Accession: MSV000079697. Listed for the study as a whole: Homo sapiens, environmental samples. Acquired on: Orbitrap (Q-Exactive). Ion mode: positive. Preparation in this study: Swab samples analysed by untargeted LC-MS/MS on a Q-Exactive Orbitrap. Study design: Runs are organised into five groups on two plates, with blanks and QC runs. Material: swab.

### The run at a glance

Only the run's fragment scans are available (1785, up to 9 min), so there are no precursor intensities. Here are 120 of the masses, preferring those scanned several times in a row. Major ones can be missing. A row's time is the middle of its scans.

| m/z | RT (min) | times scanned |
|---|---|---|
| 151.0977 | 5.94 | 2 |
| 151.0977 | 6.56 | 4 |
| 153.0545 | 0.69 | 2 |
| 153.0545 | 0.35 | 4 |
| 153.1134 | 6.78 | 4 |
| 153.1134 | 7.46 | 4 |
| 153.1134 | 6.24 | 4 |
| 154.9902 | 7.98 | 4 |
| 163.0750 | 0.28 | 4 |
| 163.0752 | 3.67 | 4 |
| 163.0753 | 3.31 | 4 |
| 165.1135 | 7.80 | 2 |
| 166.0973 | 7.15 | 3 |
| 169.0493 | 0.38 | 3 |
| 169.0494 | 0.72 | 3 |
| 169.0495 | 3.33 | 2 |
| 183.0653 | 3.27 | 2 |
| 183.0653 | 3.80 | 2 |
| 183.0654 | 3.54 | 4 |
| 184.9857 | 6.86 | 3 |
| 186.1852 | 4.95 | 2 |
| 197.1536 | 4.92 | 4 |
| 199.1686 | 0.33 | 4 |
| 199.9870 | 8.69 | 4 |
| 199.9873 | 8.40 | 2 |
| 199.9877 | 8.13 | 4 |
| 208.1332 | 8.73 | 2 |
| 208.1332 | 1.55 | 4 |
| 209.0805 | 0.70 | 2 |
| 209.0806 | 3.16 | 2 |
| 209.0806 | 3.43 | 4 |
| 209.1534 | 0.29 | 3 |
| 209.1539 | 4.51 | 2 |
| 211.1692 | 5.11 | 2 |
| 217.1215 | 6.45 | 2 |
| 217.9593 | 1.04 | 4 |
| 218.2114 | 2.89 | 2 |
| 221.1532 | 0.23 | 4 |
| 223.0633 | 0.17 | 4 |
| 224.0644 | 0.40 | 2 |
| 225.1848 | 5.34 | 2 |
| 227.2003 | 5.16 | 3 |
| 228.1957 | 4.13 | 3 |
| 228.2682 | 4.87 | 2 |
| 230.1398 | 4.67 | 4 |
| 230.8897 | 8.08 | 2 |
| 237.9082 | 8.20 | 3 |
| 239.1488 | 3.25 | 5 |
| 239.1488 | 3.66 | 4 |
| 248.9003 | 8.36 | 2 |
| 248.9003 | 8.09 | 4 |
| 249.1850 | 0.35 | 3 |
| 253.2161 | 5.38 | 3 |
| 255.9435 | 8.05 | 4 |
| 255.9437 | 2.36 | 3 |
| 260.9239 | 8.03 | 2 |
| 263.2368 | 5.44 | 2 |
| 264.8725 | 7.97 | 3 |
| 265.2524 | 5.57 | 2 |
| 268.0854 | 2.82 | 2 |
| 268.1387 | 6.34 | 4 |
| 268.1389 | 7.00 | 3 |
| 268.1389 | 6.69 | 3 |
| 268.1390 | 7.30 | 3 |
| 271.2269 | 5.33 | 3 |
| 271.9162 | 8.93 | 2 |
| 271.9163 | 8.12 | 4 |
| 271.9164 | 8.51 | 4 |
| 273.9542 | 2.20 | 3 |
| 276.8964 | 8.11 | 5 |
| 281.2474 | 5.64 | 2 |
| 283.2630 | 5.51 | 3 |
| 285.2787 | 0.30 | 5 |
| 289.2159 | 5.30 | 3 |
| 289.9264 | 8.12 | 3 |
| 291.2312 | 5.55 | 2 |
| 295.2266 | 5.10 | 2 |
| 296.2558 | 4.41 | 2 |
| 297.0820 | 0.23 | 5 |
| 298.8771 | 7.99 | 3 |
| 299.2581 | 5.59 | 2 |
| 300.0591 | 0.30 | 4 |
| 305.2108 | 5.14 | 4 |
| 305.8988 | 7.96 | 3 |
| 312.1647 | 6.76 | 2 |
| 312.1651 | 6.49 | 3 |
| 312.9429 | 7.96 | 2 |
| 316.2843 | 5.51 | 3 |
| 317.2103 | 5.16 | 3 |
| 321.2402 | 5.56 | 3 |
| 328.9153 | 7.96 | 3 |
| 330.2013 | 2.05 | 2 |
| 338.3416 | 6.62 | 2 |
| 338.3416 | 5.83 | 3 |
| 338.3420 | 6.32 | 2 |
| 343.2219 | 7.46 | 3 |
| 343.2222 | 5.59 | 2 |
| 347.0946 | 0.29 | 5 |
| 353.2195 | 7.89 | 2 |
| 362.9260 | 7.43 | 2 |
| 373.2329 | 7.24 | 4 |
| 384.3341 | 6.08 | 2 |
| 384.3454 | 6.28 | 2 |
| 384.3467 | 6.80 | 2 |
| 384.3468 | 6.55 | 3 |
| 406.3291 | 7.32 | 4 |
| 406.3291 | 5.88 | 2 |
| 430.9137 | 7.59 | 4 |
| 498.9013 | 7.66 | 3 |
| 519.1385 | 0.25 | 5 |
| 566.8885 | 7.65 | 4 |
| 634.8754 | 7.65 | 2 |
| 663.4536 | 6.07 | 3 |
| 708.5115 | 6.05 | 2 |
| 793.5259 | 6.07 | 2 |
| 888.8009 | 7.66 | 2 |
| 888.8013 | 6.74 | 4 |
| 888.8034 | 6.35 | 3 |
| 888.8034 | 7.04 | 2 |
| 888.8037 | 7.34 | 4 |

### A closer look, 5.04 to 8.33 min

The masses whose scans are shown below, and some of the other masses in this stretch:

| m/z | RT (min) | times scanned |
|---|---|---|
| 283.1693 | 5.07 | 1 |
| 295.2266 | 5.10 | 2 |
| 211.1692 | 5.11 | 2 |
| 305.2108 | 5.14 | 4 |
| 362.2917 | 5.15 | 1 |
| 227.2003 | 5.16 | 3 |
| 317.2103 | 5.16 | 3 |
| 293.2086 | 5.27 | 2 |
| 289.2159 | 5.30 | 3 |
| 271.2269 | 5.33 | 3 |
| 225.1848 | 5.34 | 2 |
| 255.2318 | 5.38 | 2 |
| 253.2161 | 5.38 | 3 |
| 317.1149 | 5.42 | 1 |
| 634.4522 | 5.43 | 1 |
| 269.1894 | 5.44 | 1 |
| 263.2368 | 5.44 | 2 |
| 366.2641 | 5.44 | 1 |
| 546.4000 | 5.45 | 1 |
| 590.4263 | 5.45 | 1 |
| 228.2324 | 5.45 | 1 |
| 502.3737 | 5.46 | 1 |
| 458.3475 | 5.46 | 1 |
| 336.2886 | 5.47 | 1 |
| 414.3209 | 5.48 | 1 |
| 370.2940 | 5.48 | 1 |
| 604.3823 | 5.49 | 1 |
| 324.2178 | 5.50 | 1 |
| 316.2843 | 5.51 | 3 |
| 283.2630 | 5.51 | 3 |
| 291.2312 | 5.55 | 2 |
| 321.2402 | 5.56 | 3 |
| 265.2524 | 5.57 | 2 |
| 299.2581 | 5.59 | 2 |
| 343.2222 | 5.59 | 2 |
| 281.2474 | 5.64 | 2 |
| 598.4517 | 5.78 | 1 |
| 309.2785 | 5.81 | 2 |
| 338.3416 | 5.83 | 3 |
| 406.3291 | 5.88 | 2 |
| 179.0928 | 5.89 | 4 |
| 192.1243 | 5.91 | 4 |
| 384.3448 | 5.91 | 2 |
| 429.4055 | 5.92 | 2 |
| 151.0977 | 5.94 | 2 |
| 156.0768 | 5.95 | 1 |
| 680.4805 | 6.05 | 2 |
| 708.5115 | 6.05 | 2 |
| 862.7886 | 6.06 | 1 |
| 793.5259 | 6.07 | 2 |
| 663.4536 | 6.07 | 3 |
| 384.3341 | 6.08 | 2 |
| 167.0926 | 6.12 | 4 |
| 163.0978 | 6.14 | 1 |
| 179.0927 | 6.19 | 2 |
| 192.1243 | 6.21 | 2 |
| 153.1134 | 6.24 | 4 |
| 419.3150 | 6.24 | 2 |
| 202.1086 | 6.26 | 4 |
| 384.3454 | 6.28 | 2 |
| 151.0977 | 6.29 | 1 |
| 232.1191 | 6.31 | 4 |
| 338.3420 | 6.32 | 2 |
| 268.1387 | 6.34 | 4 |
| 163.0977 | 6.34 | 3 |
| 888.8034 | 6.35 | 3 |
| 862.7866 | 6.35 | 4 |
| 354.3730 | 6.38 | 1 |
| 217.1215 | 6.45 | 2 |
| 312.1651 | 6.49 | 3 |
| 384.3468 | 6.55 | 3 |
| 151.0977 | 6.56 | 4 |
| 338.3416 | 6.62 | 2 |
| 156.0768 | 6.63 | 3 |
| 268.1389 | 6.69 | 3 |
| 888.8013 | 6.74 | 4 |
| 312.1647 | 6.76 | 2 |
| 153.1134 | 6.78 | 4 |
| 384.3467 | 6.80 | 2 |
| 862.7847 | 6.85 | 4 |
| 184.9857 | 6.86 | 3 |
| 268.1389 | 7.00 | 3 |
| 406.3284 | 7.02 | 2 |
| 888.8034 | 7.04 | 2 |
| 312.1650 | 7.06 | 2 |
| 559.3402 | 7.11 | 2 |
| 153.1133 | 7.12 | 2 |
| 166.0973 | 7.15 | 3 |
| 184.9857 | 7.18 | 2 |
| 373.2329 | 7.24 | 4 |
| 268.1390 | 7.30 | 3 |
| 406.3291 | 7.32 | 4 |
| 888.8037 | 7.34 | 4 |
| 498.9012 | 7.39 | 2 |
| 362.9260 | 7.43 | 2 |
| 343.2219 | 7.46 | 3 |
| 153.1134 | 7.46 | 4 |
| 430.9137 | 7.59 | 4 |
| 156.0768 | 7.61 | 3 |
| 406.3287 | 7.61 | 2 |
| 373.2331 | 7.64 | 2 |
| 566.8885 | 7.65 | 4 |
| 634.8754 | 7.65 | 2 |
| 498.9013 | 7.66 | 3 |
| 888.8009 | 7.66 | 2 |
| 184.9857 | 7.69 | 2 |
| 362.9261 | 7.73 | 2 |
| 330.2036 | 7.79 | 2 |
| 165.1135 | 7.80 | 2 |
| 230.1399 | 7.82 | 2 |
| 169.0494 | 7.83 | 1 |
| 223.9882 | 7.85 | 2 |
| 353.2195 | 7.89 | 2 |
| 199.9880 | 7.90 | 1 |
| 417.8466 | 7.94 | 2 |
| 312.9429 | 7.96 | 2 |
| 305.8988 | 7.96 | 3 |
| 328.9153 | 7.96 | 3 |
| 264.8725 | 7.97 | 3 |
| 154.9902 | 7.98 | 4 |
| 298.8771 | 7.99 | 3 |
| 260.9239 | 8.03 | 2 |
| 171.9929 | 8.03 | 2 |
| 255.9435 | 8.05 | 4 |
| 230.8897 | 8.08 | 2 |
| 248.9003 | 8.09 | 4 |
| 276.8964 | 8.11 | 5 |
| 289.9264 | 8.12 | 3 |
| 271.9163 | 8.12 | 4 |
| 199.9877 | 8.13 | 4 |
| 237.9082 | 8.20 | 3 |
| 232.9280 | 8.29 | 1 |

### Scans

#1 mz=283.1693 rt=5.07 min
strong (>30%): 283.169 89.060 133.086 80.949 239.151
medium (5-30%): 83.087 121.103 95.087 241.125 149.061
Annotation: Tentative composition C19H23O2+. This scan alone may not settle the call.

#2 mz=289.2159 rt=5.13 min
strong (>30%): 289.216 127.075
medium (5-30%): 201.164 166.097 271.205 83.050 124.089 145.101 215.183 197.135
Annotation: Ion formula C19H29O2+; adduct and structure open. (p = 0.94).
Annotated peaks: 289.216 = C19H29O2+ (precursor); 201.164 = C15H21+ loss of C4H8O2; 145.101 = C11H13+; 127.075 = C7H11O2+; 83.050 = C5H7O+

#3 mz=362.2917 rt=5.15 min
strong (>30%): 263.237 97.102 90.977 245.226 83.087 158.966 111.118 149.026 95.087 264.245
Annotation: Small ions: 97.102 C7H13+.

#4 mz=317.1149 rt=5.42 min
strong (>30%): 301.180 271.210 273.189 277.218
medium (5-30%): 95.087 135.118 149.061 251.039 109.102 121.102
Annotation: Tentative composition C15H22ClO5+. The call may need more than this one scan.

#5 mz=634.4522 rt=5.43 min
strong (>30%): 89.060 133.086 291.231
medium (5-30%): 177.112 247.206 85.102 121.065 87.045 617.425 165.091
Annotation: Tentatively Nonoxynol-9, CCCCCCCCCc1ccc(OCCOCCOCCOCCOCCOCCOCCOCCOCCO)cc1 (C33H60O10, [M+NH4]+). (p = 0.53). Likely class: Phenol ethers.
Structure candidates for C33H60O10 [M+NH4]+, most likely first: Nonoxynol-9, CCCCCCCCCc1ccc(OCCOCCOCCOCCOCCOCCOCCOCCOCCO)cc1: 53%; CCC(C)CCC(CC)c1ccc(OCCOCCOCCOCCOCCOCCOCCOCCOCCO)cc1: 7%; CCC(C)CC(C)(CC)c1ccc(OCCOCCOCCOCCOCCOCCOCCOCCOCCO)cc1: 6%; CCCCCCC(C)(C)c1ccc(OCCOCCOCCOCCOCCOCCOCCOCCOCCO)cc1: 5%; other: 29%
Annotated peaks: 247.206 = C17H27O+; 177.112 = C8H17O4+; 165.091 = C10H13O2+; 133.086 = C6H13O3+; 121.065 = C8H9O+; 89.060 = C4H9O2+; 87.045 = C4H7O2+; 85.102 = C6H13+

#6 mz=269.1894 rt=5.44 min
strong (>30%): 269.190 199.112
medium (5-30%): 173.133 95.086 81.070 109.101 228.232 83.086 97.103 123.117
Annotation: Tentative composition C19H25O+. This scan alone may not settle the call. (p = 0.64).
Annotated peaks: 269.190 = C19H25O+ (precursor); 199.112 = C14H15O+ loss of C5H10; 173.133 = C13H17+ loss of C6H8O; 123.117 = C9H15+; 109.101 = C8H13+; 95.086 = C7H11+; 83.086 = C6H11+; 81.070 = C6H9+

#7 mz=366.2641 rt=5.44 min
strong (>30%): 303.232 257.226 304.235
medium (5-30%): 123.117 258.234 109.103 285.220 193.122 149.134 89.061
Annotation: Likely formula C21H32O4 ([M+NH4]+, ion C21H36NO4+).

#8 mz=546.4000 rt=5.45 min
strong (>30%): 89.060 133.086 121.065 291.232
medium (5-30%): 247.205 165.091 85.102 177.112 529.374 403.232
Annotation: [M+NH4]+ of C29H52O8; a weak lead is CCCCCCCCCc1ccc(OCCOCCOCCOCCOCCOCCOCCO)cc1 or something close to it. (p = 0.52). Likely class: Benzene and substituted derivatives.
Structure candidates for C29H52O8 [M+NH4]+, most likely first: CCCCCCCCCc1ccc(OCCOCCOCCOCCOCCOCCOCCO)cc1: 22%; CCCCCCC(C)(C)c1ccc(OCCOCCOCCOCCOCCOCCOCCO)cc1: 18%; other: 60%
Annotated peaks: 529.374 = C29H53O8+ loss of NH3; 165.091 = C10H13O2+; 121.065 = C8H9O+; 85.102 = C6H13+

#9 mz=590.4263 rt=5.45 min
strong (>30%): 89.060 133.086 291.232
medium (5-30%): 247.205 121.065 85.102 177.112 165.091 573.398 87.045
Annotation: [M+NH4]+ of C31H56O9; a weak lead is CCCCCCCCCc1ccc(OCCOCCOCCOCCOCCOCCOCCOCCO)cc1 or something close to it. (p = 0.52). Likely class: Phenol ethers.
Structure candidates for C31H56O9 [M+NH4]+, most likely first: CCCCCCCCCc1ccc(OCCOCCOCCOCCOCCOCCOCCOCCO)cc1: 30%; CCCCCCC(C)(C)c1ccc(OCCOCCOCCOCCOCCOCCOCCOCCO)cc1: 20%; other: 50%
Annotated peaks: 165.091 = C10H13O2+; 121.065 = C8H9O+; 87.045 = C4H7O2+; 85.102 = C6H13+

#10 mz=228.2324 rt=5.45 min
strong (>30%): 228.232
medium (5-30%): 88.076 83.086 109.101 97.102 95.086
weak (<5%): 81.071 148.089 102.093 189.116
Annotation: Likely formula C14H29NO ([M+H]+, ion C14H30NO+). (p = 0.88).
Structure candidates for C14H29NO [M+H]+, most likely first: Tetradecanamide, CCCCCCCCCCCCCC(N)=O: 15%; other: 85%
Annotated peaks: 228.232 = C14H30NO+ (precursor); 109.101 = C8H13+; 97.102 = C7H13+; 95.086 = C7H11+; 88.076 = C4H10NO+; 83.086 = C6H11+

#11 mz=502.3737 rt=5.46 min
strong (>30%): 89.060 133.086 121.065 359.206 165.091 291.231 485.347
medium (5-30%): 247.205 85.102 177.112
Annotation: Likely formula C27H48O7 ([M+NH4]+, ion C27H52NO7+). (p = 0.99). Likely class: Benzene and substituted derivatives.
Structure candidates for C27H48O7 [M+NH4]+, most likely first: CCCCCCC(C)(C)c1ccc(OCCOCCOCCOCCOCCOCCO)cc1: 21%; CCCCCCCCCc1ccc(OCCOCCOCCOCCOCCOCCO)cc1: 14%; other: 65%
Annotated peaks: 247.205 = C17H27O+; 165.091 = C10H13O2+; 121.065 = C8H9O+; 85.102 = C6H13+

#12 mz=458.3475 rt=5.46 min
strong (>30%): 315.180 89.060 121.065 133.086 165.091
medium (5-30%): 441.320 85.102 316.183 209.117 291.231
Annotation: Ion formula C25H48NO6+; adduct and structure open. (p = 1.00). Likely class: Benzene and substituted derivatives.
Annotated peaks: 209.117 = C12H17O3+; 165.091 = C10H13O2+; 121.065 = C8H9O+; 85.102 = C6H13+

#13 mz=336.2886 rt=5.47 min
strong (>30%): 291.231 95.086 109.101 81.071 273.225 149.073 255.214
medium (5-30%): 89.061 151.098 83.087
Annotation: Mass differences fit C2H7N to 291.231. Small ions: 151.098 C7H11N4+, 109.101 C8H13+, 95.086 C7H11+.

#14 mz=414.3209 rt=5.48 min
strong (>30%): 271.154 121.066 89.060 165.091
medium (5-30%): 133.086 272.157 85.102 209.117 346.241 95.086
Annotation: Ion formula C23H44NO5+; adduct and structure open.

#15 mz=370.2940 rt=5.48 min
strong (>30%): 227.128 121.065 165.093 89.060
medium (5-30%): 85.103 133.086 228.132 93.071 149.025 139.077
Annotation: Small ions: 133.086 C6H13O3+, 121.065 C8H9O+, 89.060 C4H9O2+.

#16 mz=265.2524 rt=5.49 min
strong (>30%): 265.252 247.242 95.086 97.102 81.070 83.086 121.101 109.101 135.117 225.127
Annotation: Ion formula C18H33O+; adduct and structure open. (p = 1.00).
Annotated peaks: 265.252 = C18H33O+ (precursor); 135.117 = C10H15+; 121.101 = C9H13+; 109.101 = C8H13+; 97.102 = C7H13+; 95.086 = C7H11+; 83.086 = C6H11+; 81.070 = C6H9+

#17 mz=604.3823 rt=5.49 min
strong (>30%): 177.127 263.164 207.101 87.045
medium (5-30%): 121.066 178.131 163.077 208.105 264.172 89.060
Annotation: [M+NH4]+ of C34H50O8, probably Cc1cc(CCC(=O)OCCOCCOCCOC(=O)CCc2cc(C)c(O)c(C(C)(C)C)c2)cc(C(C)(C)C)c1O. (p = 0.85). Likely class: Benzene and substituted derivatives.
Structure candidates for C34H50O8 [M+NH4]+, most likely first: Cc1cc(CCC(=O)OCCOCCOCCOC(=O)CCc2cc(C)c(O)c(C(C)(C)C)c2)cc(C(C)(C)C)c1O: 85%; other: 15%
Annotated peaks: 264.172 = C16H24O3+•; 207.101 = C12H15O3+; 177.127 = C12H17O+; 87.045 = C4H7O2+

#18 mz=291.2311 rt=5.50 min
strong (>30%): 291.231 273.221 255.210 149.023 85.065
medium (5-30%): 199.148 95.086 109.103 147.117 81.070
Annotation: Tentative composition C17H32NaO2+.

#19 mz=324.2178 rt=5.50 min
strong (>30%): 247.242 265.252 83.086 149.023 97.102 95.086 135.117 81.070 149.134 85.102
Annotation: Likely formula C18H26O4 ([M+NH4]+, ion C18H30NO4+). (p = 0.92).
Annotated peaks: 149.023 = C8H5O3+; 135.117 = C10H15+; 97.102 = C7H13+; 95.086 = C7H11+; 85.102 = C6H13+; 83.086 = C6H11+; 81.070 = C6H9+

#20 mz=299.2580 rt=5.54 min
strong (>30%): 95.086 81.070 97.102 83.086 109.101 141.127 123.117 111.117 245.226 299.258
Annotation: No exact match. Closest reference: FA 18:2 ([M+H]+ 281.2475), shifted by +18.0106 (+H2O). That gives C18H35O3+. Most simply water added: a hydrated form, or a less dehydrated ion of the same compound, position undetermined. Treat the relationship as a lead only.
Annotated peaks: 299.258 = C18H35O3+ (precursor); 245.226 = C18H29+ loss of 3 H2O; 141.127 = C9H17O+; 123.117 = C9H15+; 111.117 = C8H15+; 109.101 = C8H13+; 97.102 = C7H13+; 95.086 = C7H11+; 83.086 = C6H11+; 81.070 = C6H9+

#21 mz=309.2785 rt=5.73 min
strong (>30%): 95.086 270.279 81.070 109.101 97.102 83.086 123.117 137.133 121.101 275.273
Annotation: Ion formula C20H37O2+; adduct and structure open. (p = 1.00).
Annotated peaks: 137.133 = C10H17+; 123.117 = C9H15+; 121.101 = C9H13+; 109.101 = C8H13+; 97.102 = C7H13+; 95.086 = C7H11+; 83.086 = C6H11+; 81.070 = C6H9+

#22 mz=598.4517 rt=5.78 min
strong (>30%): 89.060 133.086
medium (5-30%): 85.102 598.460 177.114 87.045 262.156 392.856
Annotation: Likely formula C30H60O10 ([M+NH4]+, ion C30H64NO10+). (p = 0.96). Likely class: Carboxylic acids and derivatives.
Structure candidates for C30H60O10 [M+NH4]+, most likely first: CCCCCCCCCCCCCC(=O)OCCOCCOCCOCCOCCOCCOCCOCCO: 22%; other: 78%
Annotated peaks: 598.460 = C30H64NO10+ (precursor); 177.114 = C8H17O4+; 133.086 = C6H13O3+; 89.060 = C4H9O2+; 87.045 = C4H7O2+; 85.102 = C6H13+

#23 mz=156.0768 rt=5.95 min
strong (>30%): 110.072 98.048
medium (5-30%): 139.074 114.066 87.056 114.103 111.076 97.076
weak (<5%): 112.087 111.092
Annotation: [M+H]+ of C6H9N3O2, probably histidine, NC(Cc1c[nH]cn1)C(=O)O. (p = 0.75).
Structure candidates for C6H9N3O2 [M+H]+, most likely first: histidine, NC(Cc1c[nH]cn1)C(=O)O: 75%; other: 25%
Annotated peaks: 139.074 = C6H9N3O+•; 114.066 = C4H8N3O+ loss of C2H2O; 112.087 = C5H10N3+ loss of CO2; 110.072 = C5H8N3+ histidine immonium; 97.076 = C5H9N2+ loss of CHNO2; 87.056 = C3H7N2O+ loss of C3H3NO

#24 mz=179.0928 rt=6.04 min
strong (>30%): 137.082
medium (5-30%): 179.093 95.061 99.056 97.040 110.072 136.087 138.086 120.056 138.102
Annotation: Ion formula C8H11N4O+; adduct and structure open. (p = 0.96).
Annotated peaks: 179.093 = C8H11N4O+ (precursor); 137.082 = C6H9N4+ loss of C2H2O; 136.087 = C7H10N3+ loss of HNCO; 120.056 = C6H6N3+ loss of C2H5NO; 110.072 = C5H8N3+ loss of C3H3NO; 99.056 = C4H7N2O+ loss of C4H4N2; 97.040 = C4H5N2O+ loss of C4H6N2; 95.061 = C5H7N2+ loss of C3H4N2O

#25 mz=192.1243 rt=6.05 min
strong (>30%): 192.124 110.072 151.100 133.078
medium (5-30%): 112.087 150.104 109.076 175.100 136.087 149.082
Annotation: Ion formula C9H14N5+; adduct and structure open. (p = 0.96).
Annotated peaks: 192.124 = C9H14N5+ (precursor); 149.082 = C7H9N4+ loss of C2H5N; 136.087 = C7H10N3+ loss of C2H4N2; 112.087 = C5H10N3+ loss of C4H4N2; 110.072 = C5H8N3+ loss of C4H6N2; 109.076 = C6H9N2+ loss of C3H5N3

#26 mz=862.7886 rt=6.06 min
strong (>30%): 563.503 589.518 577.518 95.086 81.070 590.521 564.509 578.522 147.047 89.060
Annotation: Level 3: TG 51:2 | C54H100O6 | [M+NH4]+.
Annotated peaks: 95.086 = C7H11+; 81.070 = C6H9+

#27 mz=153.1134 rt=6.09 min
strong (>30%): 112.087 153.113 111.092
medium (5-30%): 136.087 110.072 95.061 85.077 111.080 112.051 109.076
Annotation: Ion formula C7H13N4+; adduct and structure open. (p = 1.00).
Annotated peaks: 153.113 = C7H13N4+ (precursor); 136.087 = C7H10N3+ loss of NH3; 112.087 = C5H10N3+ loss of C2H3N; 111.092 = C6H11N2+ loss of CH2N2; 110.072 = C5H8N3+ loss of C2H5N; 109.076 = C6H9N2+ loss of CH4N2; 95.061 = C5H7N2+ loss of C2H6N2; 85.077 = C4H9N2+ loss of C3H4N2

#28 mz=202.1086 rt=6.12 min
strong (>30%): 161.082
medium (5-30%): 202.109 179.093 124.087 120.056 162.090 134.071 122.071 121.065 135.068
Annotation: Ion formula C10H12N5+; adduct and structure open. (p = 0.99).
Annotated peaks: 202.109 = C10H12N5+ (precursor); 161.082 = C8H9N4+ loss of C2H3N; 134.071 = C7H8N3+ loss of C3H4N2; 124.087 = C6H10N3+ loss of C4H2N2; 122.071 = C6H8N3+ loss of C4H4N2; 120.056 = C6H6N3+ loss of C4H6N2

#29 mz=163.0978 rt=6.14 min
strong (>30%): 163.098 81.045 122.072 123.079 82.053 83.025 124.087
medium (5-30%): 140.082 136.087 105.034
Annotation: Ion formula C8H11N4+; adduct and structure open. (p = 1.00).
Annotated peaks: 163.098 = C8H11N4+ (precursor); 136.087 = C7H10N3+ loss of HCN; 124.087 = C6H10N3+ loss of C2HN; 123.079 = C6H9N3+•; 122.072 = C6H8N3+ loss of C2H3N; 81.045 = C4H5N2+ loss of C4H6N2

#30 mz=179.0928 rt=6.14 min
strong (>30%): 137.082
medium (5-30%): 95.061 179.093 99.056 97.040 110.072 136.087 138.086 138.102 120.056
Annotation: Ion formula C8H11N4O+; adduct and structure open. (p = 0.96).
Annotated peaks: 179.093 = C8H11N4O+ (precursor); 137.082 = C6H9N4+ loss of C2H2O; 136.087 = C7H10N3+ loss of HNCO; 120.056 = C6H6N3+ loss of C2H5NO; 110.072 = C5H8N3+ loss of C3H3NO; 99.056 = C4H7N2O+ loss of C4H4N2; 97.040 = C4H5N2O+ loss of C4H6N2; 95.061 = C5H7N2+ loss of C3H4N2O

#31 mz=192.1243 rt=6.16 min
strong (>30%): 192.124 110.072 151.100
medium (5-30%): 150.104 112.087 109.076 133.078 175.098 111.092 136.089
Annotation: Ion formula C9H14N5+; adduct and structure open. (p = 0.96).
Annotated peaks: 192.124 = C9H14N5+ (precursor); 175.098 = C9H11N4+ loss of NH3; 112.087 = C5H10N3+ loss of C4H4N2; 111.092 = C6H11N2+ loss of C3H3N3; 110.072 = C5H8N3+ loss of C4H6N2; 109.076 = C6H9N2+ loss of C3H5N3

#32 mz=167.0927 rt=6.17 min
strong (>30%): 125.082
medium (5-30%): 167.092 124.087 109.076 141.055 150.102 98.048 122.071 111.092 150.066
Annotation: Likely formula C7H10N4O ([M+H]+, ion C7H11N4O+). (p = 0.92). Likely class: Organonitrogen compounds.
Structure candidates for C7H10N4O [M+H]+, most likely first: CC(=O)Nc1nc(C)nc(C)n1 (in silico): 6%; CC(=O)Nc1nnc(C)c(C)n1 (in silico): 5%; N-[6-(methylamino)pyrimidin-4-yl]acetamide, CNc1cc(NC(C)=O)ncn1: 4%; other: 85%
Annotated peaks: 167.092 = C7H11N4O+ (precursor); 150.066 = C7H8N3O+ loss of NH3; 125.082 = C5H9N4+ loss of C2H2O; 124.087 = C6H10N3+ loss of HNCO; 122.071 = C6H8N3+ loss of CH3NO; 111.092 = C6H11N2+ loss of CN2O; 109.076 = C6H9N2+ loss of CH2N2O

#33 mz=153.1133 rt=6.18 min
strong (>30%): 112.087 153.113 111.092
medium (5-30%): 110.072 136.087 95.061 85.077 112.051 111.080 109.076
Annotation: Ion formula C7H13N4+; adduct and structure open. (p = 1.00).
Annotated peaks: 153.113 = C7H13N4+ (precursor); 136.087 = C7H10N3+ loss of NH3; 112.087 = C5H10N3+ loss of C2H3N; 111.092 = C6H11N2+ loss of CH2N2; 110.072 = C5H8N3+ loss of C2H5N; 109.076 = C6H9N2+ loss of CH4N2; 95.061 = C5H7N2+ loss of C2H6N2; 85.077 = C4H9N2+ loss of C3H4N2

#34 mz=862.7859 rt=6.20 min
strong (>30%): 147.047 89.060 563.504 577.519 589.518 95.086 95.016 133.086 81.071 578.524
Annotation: Lipid: TG 51:2 (C54H100O6, [M+NH4]+). Only the total of carbons and double bonds is known.
Annotated peaks: 563.504 = C36H67O4+; 95.086 = C7H11+

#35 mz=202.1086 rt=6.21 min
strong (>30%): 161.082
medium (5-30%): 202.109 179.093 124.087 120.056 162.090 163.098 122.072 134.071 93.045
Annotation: Ion formula C10H12N5+; adduct and structure open. (p = 0.99).
Annotated peaks: 202.109 = C10H12N5+ (precursor); 163.098 = C8H11N4+ loss of C2HN; 161.082 = C8H9N4+ loss of C2H3N; 134.071 = C7H8N3+ loss of C3H4N2; 124.087 = C6H10N3+ loss of C4H2N2; 122.072 = C6H8N3+ loss of C4H4N2; 120.056 = C6H6N3+ loss of C4H6N2; 93.045 = C5H5N2+

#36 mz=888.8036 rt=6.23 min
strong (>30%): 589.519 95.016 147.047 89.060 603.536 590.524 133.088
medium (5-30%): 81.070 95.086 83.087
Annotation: [M+NH4]+ of TG 53:3, C56H102O6 (rule-based lipid annotation).
Annotated peaks: 603.536 = C39H71O4+; 95.086 = C7H11+; 81.070 = C6H9+

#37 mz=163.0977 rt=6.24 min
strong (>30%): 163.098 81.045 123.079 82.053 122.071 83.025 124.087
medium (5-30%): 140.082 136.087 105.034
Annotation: Ion formula C8H11N4+; adduct and structure open. (p = 1.00).
Annotated peaks: 163.098 = C8H11N4+ (precursor); 136.087 = C7H10N3+ loss of HCN; 124.087 = C6H10N3+ loss of C2HN; 123.079 = C6H9N3+•; 122.071 = C6H8N3+ loss of C2H3N; 81.045 = C4H5N2+ loss of C4H6N2

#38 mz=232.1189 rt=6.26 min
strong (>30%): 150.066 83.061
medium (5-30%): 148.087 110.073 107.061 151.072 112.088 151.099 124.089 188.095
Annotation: Ion formula C11H14N5O+; adduct and structure open. This ion alone may not settle the call. (p = 0.91).
Annotated peaks: 150.066 = C7H8N3O+ loss of C4H6N2; 148.087 = C8H10N3+ loss of C3H4N2O; 107.061 = C6H7N2+; 83.061 = C4H7N2+

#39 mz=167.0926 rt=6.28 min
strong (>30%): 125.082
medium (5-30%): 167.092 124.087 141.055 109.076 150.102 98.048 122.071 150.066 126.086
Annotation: Ion formula C7H11N4O+; adduct and structure open. (p = 0.98). Likely class: Organonitrogen compounds.
Annotated peaks: 167.092 = C7H11N4O+ (precursor); 150.066 = C7H8N3O+ loss of NH3; 125.082 = C5H9N4+ loss of C2H2O; 124.087 = C6H10N3+ loss of HNCO; 122.071 = C6H8N3+ loss of CH3NO; 109.076 = C6H9N2+ loss of CH2N2O

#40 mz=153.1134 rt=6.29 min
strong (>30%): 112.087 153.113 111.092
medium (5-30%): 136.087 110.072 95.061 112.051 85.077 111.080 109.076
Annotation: Ion formula C7H13N4+; adduct and structure open. (p = 1.00).
Annotated peaks: 153.113 = C7H13N4+ (precursor); 136.087 = C7H10N3+ loss of NH3; 112.087 = C5H10N3+ loss of C2H3N; 111.092 = C6H11N2+ loss of CH2N2; 110.072 = C5H8N3+ loss of C2H5N; 109.076 = C6H9N2+ loss of CH4N2; 95.061 = C5H7N2+ loss of C2H6N2; 85.077 = C4H9N2+ loss of C3H4N2

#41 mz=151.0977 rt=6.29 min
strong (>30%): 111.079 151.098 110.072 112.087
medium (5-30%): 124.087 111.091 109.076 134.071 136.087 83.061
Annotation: Ion formula C7H11N4+; adduct and structure open. (p = 0.99).
Annotated peaks: 151.098 = C7H11N4+ (precursor); 134.071 = C7H8N3+ loss of NH3; 124.087 = C6H10N3+ loss of HCN; 112.087 = C5H10N3+ loss of C2HN; 111.091 = C6H11N2+ loss of CN2; 110.072 = C5H8N3+ loss of C2H3N; 109.076 = C6H9N2+ loss of CH2N2; 83.061 = C4H7N2+ loss of C3H4N2

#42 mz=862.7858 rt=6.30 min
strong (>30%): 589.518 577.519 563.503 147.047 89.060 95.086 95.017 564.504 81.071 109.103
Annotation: [M+NH4]+ of TG 51:2, C54H100O6 (rule-based lipid annotation).
Annotated peaks: 95.086 = C7H11+

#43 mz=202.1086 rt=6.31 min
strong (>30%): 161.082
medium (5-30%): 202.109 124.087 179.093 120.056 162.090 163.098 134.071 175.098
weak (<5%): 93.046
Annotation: Ion formula C10H12N5+; adduct and structure open. (p = 0.99).
Annotated peaks: 202.109 = C10H12N5+ (precursor); 175.098 = C9H11N4+ loss of HCN; 163.098 = C8H11N4+ loss of C2HN; 162.090 = C8H10N4+•; 161.082 = C8H9N4+ loss of C2H3N; 134.071 = C7H8N3+ loss of C3H4N2; 124.087 = C6H10N3+ loss of C4H2N2; 120.056 = C6H6N3+ loss of C4H6N2

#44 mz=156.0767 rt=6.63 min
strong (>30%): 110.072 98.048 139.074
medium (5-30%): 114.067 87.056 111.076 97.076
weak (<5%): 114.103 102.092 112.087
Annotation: Likely formula C6H9N3O2 ([M+H]+, ion C6H10N3O2+). (p = 0.80).
Annotated peaks: 139.074 = C6H9N3O+•; 114.067 = C4H8N3O+ loss of C2H2O; 110.072 = C5H8N3+ loss of CH2O2; 97.076 = C5H9N2+ loss of CHNO2; 87.056 = C3H7N2O+ loss of C3H3NO

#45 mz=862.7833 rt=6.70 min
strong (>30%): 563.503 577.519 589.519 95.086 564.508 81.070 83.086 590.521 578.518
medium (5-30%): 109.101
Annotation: Ion formula C54H104NO6+; adduct and structure open.

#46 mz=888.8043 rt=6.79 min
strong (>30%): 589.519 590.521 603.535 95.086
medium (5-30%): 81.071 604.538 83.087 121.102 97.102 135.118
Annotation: triacylglycerol; TG 53:3; C56H102O6; [M+NH4]+.
Annotated peaks: 603.535 = C39H71O4+; 121.102 = C9H13+; 97.102 = C7H13+; 95.086 = C7H11+; 81.071 = C6H9+

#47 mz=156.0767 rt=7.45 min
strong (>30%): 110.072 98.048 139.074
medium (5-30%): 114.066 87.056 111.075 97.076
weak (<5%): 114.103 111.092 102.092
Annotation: Likely formula C6H9N3O2 ([M+H]+, ion C6H10N3O2+). (p = 0.80).
Annotated peaks: 139.074 = C6H9N3O+•; 114.066 = C4H8N3O+ loss of C2H2O; 110.072 = C5H8N3+ loss of CH2O2; 97.076 = C5H9N2+ loss of CHNO2; 87.056 = C3H7N2O+ loss of C3H3NO

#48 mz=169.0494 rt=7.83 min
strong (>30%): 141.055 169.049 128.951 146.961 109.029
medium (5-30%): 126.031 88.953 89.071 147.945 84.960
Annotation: Likely formula C8H8O4 ([M+H]+, ion C8H9O4+).

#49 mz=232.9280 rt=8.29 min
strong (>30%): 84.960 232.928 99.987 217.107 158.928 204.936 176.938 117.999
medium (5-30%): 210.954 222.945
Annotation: Likely inorganic or metal-containing ion. (p = 0.80)

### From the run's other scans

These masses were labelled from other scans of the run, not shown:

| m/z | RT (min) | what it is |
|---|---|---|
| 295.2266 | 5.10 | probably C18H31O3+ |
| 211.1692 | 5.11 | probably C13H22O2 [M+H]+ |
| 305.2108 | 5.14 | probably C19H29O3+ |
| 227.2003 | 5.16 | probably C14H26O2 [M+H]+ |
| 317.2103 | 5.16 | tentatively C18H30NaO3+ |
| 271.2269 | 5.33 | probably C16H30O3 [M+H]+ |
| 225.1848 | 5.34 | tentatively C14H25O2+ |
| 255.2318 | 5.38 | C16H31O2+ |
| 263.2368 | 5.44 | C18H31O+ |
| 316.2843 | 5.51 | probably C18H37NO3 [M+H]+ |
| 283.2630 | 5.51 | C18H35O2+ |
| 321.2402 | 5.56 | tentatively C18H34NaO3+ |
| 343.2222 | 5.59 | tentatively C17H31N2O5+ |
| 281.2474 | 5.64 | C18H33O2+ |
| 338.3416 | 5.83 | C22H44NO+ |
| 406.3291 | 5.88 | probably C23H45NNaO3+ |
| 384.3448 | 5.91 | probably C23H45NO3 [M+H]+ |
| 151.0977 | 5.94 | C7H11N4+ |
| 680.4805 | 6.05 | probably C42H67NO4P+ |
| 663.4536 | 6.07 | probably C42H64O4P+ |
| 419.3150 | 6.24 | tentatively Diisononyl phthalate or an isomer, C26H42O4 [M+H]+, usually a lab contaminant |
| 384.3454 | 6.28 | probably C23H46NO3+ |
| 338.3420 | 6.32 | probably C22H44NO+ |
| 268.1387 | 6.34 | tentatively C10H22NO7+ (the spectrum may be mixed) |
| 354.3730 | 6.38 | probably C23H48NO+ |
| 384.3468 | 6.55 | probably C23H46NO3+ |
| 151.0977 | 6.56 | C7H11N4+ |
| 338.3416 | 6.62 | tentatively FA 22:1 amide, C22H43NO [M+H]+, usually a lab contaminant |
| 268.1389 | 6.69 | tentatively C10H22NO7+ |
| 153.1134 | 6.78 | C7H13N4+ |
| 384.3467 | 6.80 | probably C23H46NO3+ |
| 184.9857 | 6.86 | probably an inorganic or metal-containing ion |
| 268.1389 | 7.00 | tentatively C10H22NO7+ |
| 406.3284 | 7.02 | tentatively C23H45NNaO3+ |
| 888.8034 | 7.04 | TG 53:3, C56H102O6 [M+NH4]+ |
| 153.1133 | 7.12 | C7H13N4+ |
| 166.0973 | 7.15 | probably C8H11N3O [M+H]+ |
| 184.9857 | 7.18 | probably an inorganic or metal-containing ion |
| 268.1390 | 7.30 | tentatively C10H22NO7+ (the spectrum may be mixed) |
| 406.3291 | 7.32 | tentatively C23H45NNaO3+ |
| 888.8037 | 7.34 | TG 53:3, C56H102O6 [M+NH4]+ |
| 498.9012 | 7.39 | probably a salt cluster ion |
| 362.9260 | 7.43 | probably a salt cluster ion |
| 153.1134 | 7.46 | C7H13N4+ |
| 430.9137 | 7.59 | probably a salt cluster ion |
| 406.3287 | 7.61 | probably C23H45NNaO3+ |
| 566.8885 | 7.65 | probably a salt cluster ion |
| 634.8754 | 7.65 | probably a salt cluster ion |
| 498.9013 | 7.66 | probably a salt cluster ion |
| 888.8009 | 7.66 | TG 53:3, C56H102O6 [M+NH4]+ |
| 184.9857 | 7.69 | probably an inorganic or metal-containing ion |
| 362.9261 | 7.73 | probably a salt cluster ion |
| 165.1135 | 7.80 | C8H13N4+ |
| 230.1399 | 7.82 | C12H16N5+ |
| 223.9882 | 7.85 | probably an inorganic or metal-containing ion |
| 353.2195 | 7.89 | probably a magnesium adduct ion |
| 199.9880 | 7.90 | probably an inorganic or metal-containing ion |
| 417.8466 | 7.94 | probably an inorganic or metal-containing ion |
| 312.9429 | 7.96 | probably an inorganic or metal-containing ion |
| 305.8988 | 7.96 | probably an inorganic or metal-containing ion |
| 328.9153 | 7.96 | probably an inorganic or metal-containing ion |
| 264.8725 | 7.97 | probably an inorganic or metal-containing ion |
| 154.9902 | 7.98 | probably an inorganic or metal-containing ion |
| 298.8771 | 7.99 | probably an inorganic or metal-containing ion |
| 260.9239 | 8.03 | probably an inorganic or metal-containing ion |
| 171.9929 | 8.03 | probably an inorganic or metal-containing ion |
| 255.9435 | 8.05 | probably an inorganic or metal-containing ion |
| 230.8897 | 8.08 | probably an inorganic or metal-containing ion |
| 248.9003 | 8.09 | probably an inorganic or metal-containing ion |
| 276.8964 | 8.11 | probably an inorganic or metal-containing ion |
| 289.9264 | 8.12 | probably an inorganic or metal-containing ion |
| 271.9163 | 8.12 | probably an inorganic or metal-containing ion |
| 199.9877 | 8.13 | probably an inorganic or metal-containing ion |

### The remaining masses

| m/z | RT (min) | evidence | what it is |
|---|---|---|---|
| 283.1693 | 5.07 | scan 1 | tentatively C19H23O2+ |
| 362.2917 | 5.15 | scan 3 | unlabelled |
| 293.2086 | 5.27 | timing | probably [M+Na]+ of the molecule that gives 271.2269 (C16H30O3) |
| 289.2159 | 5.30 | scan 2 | C19H29O2+ |
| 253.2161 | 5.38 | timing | probably [M+H-H2O]+ of the molecule that gives 271.2269 (C16H30O3) |
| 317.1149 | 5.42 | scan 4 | tentatively C15H22ClO5+ |
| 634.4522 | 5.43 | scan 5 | tentatively Nonoxynol-9, C33H60O10 [M+NH4]+, usually a lab contaminant |
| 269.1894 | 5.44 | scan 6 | tentatively C19H25O+ |
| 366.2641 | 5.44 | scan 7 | probably C21H32O4 [M+NH4]+ |
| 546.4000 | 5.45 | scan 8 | tentatively CCCCCCCCCc1ccc(OCCOCCOCCOCCOCCOCCOCCO)cc1 or an isomer, C29H52O8 [M+NH4]+, usually a lab contaminant |
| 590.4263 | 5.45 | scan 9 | tentatively CCCCCCCCCc1ccc(OCCOCCOCCOCCOCCOCCOCCOCCO)cc1 or an isomer, C31H56O9 [M+NH4]+, usually a lab contaminant |
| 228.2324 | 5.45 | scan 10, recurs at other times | probably C14H29NO [M+H]+ (perhaps background, or a peak's tail) |
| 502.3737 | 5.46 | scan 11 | probably C27H48O7 [M+NH4]+, in a PEG-type series, so probably a contaminant |
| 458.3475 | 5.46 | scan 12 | C25H48NO6+, in a PEG-type series, so probably a contaminant |
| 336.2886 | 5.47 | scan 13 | unlabelled |
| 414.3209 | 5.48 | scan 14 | probably C23H44NO5+, in a PEG-type series, so probably a contaminant |
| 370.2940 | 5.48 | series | probably a PEG-type polymer or detergent, in a series 44.026 Da apart in neutral mass |
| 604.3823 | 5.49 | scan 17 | likely Cc1cc(CCC(=O)OCCOCCOCCOC(=O)CCc2cc(C)c(O)c(C(C)(C)C)c2)cc(C(C)(C)C)c1O, C34H50O8 [M+NH4]+, usually a lab contaminant |
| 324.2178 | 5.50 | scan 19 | probably C18H26O4 [M+NH4]+ |
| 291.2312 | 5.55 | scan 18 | tentatively C17H32NaO2+ |
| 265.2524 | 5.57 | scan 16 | C18H33O+ |
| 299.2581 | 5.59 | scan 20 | C18H35O3+ |
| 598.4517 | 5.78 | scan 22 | probably C30H60O10 [M+NH4]+ |
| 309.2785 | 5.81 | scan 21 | C20H37O2+ |
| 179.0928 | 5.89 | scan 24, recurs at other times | C8H11N4O+ (perhaps background, or a peak's tail) |
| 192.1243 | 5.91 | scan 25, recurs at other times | C9H14N5+ (perhaps background, or a peak's tail) |
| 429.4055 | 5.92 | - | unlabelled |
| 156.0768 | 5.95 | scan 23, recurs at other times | likely histidine, C6H9N3O2 [M+H]+ (perhaps background, or a peak's tail) |
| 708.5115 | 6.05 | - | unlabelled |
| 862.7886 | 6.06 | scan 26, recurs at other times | TG 51:2, C54H100O6 [M+NH4]+ (perhaps background, or a peak's tail) |
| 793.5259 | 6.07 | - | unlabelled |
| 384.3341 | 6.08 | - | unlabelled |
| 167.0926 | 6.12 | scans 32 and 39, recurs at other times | probably C7H10N4O [M+H]+ (perhaps background, or a peak's tail) |
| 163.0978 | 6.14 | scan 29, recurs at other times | C8H11N4+ (perhaps background, or a peak's tail) |
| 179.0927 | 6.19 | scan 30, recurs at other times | C8H11N4O+ (perhaps background, or a peak's tail) |
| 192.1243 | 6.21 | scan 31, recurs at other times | C9H14N5+ (perhaps background, or a peak's tail) |
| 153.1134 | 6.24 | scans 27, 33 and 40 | C7H13N4+ |
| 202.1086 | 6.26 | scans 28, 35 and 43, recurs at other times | C10H12N5+ (perhaps background, or a peak's tail) |
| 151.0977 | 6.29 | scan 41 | C7H11N4+ |
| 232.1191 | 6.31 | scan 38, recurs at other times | probably C11H14N5O+ (perhaps background, or a peak's tail) |
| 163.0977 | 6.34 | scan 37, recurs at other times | C8H11N4+ (perhaps background, or a peak's tail) |
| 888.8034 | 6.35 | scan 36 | TG 53:3, C56H102O6 [M+NH4]+ |
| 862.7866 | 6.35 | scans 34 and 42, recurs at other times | TG 51:2, C54H100O6 [M+NH4]+ (perhaps background, or a peak's tail) |
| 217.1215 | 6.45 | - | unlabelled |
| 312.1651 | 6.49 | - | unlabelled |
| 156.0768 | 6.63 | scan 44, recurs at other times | probably C6H9N3O2 [M+H]+ (perhaps background, or a peak's tail) |
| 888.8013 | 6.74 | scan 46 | TG 53:3, C56H102O6 [M+NH4]+ |
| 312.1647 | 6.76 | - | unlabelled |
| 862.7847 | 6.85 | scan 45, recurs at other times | probably C54H104NO6+ (perhaps background, or a peak's tail) |
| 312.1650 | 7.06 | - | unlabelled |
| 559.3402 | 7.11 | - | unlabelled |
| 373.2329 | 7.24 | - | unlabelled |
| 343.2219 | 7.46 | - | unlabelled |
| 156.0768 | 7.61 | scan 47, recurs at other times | probably C6H9N3O2 [M+H]+ (perhaps background, or a peak's tail) |
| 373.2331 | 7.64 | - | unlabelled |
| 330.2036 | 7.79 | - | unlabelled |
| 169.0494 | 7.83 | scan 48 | probably C8H8O4 [M+H]+ |
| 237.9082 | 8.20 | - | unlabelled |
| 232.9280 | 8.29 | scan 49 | probably an inorganic or metal-containing ion |

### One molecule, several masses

- At 5.33 min, 3 masses probably come from one molecule, C16H30O3: 271.2269 [M+H]+, 293.2086 [M+Na]+ and 253.2161 [M+H-H2O]+.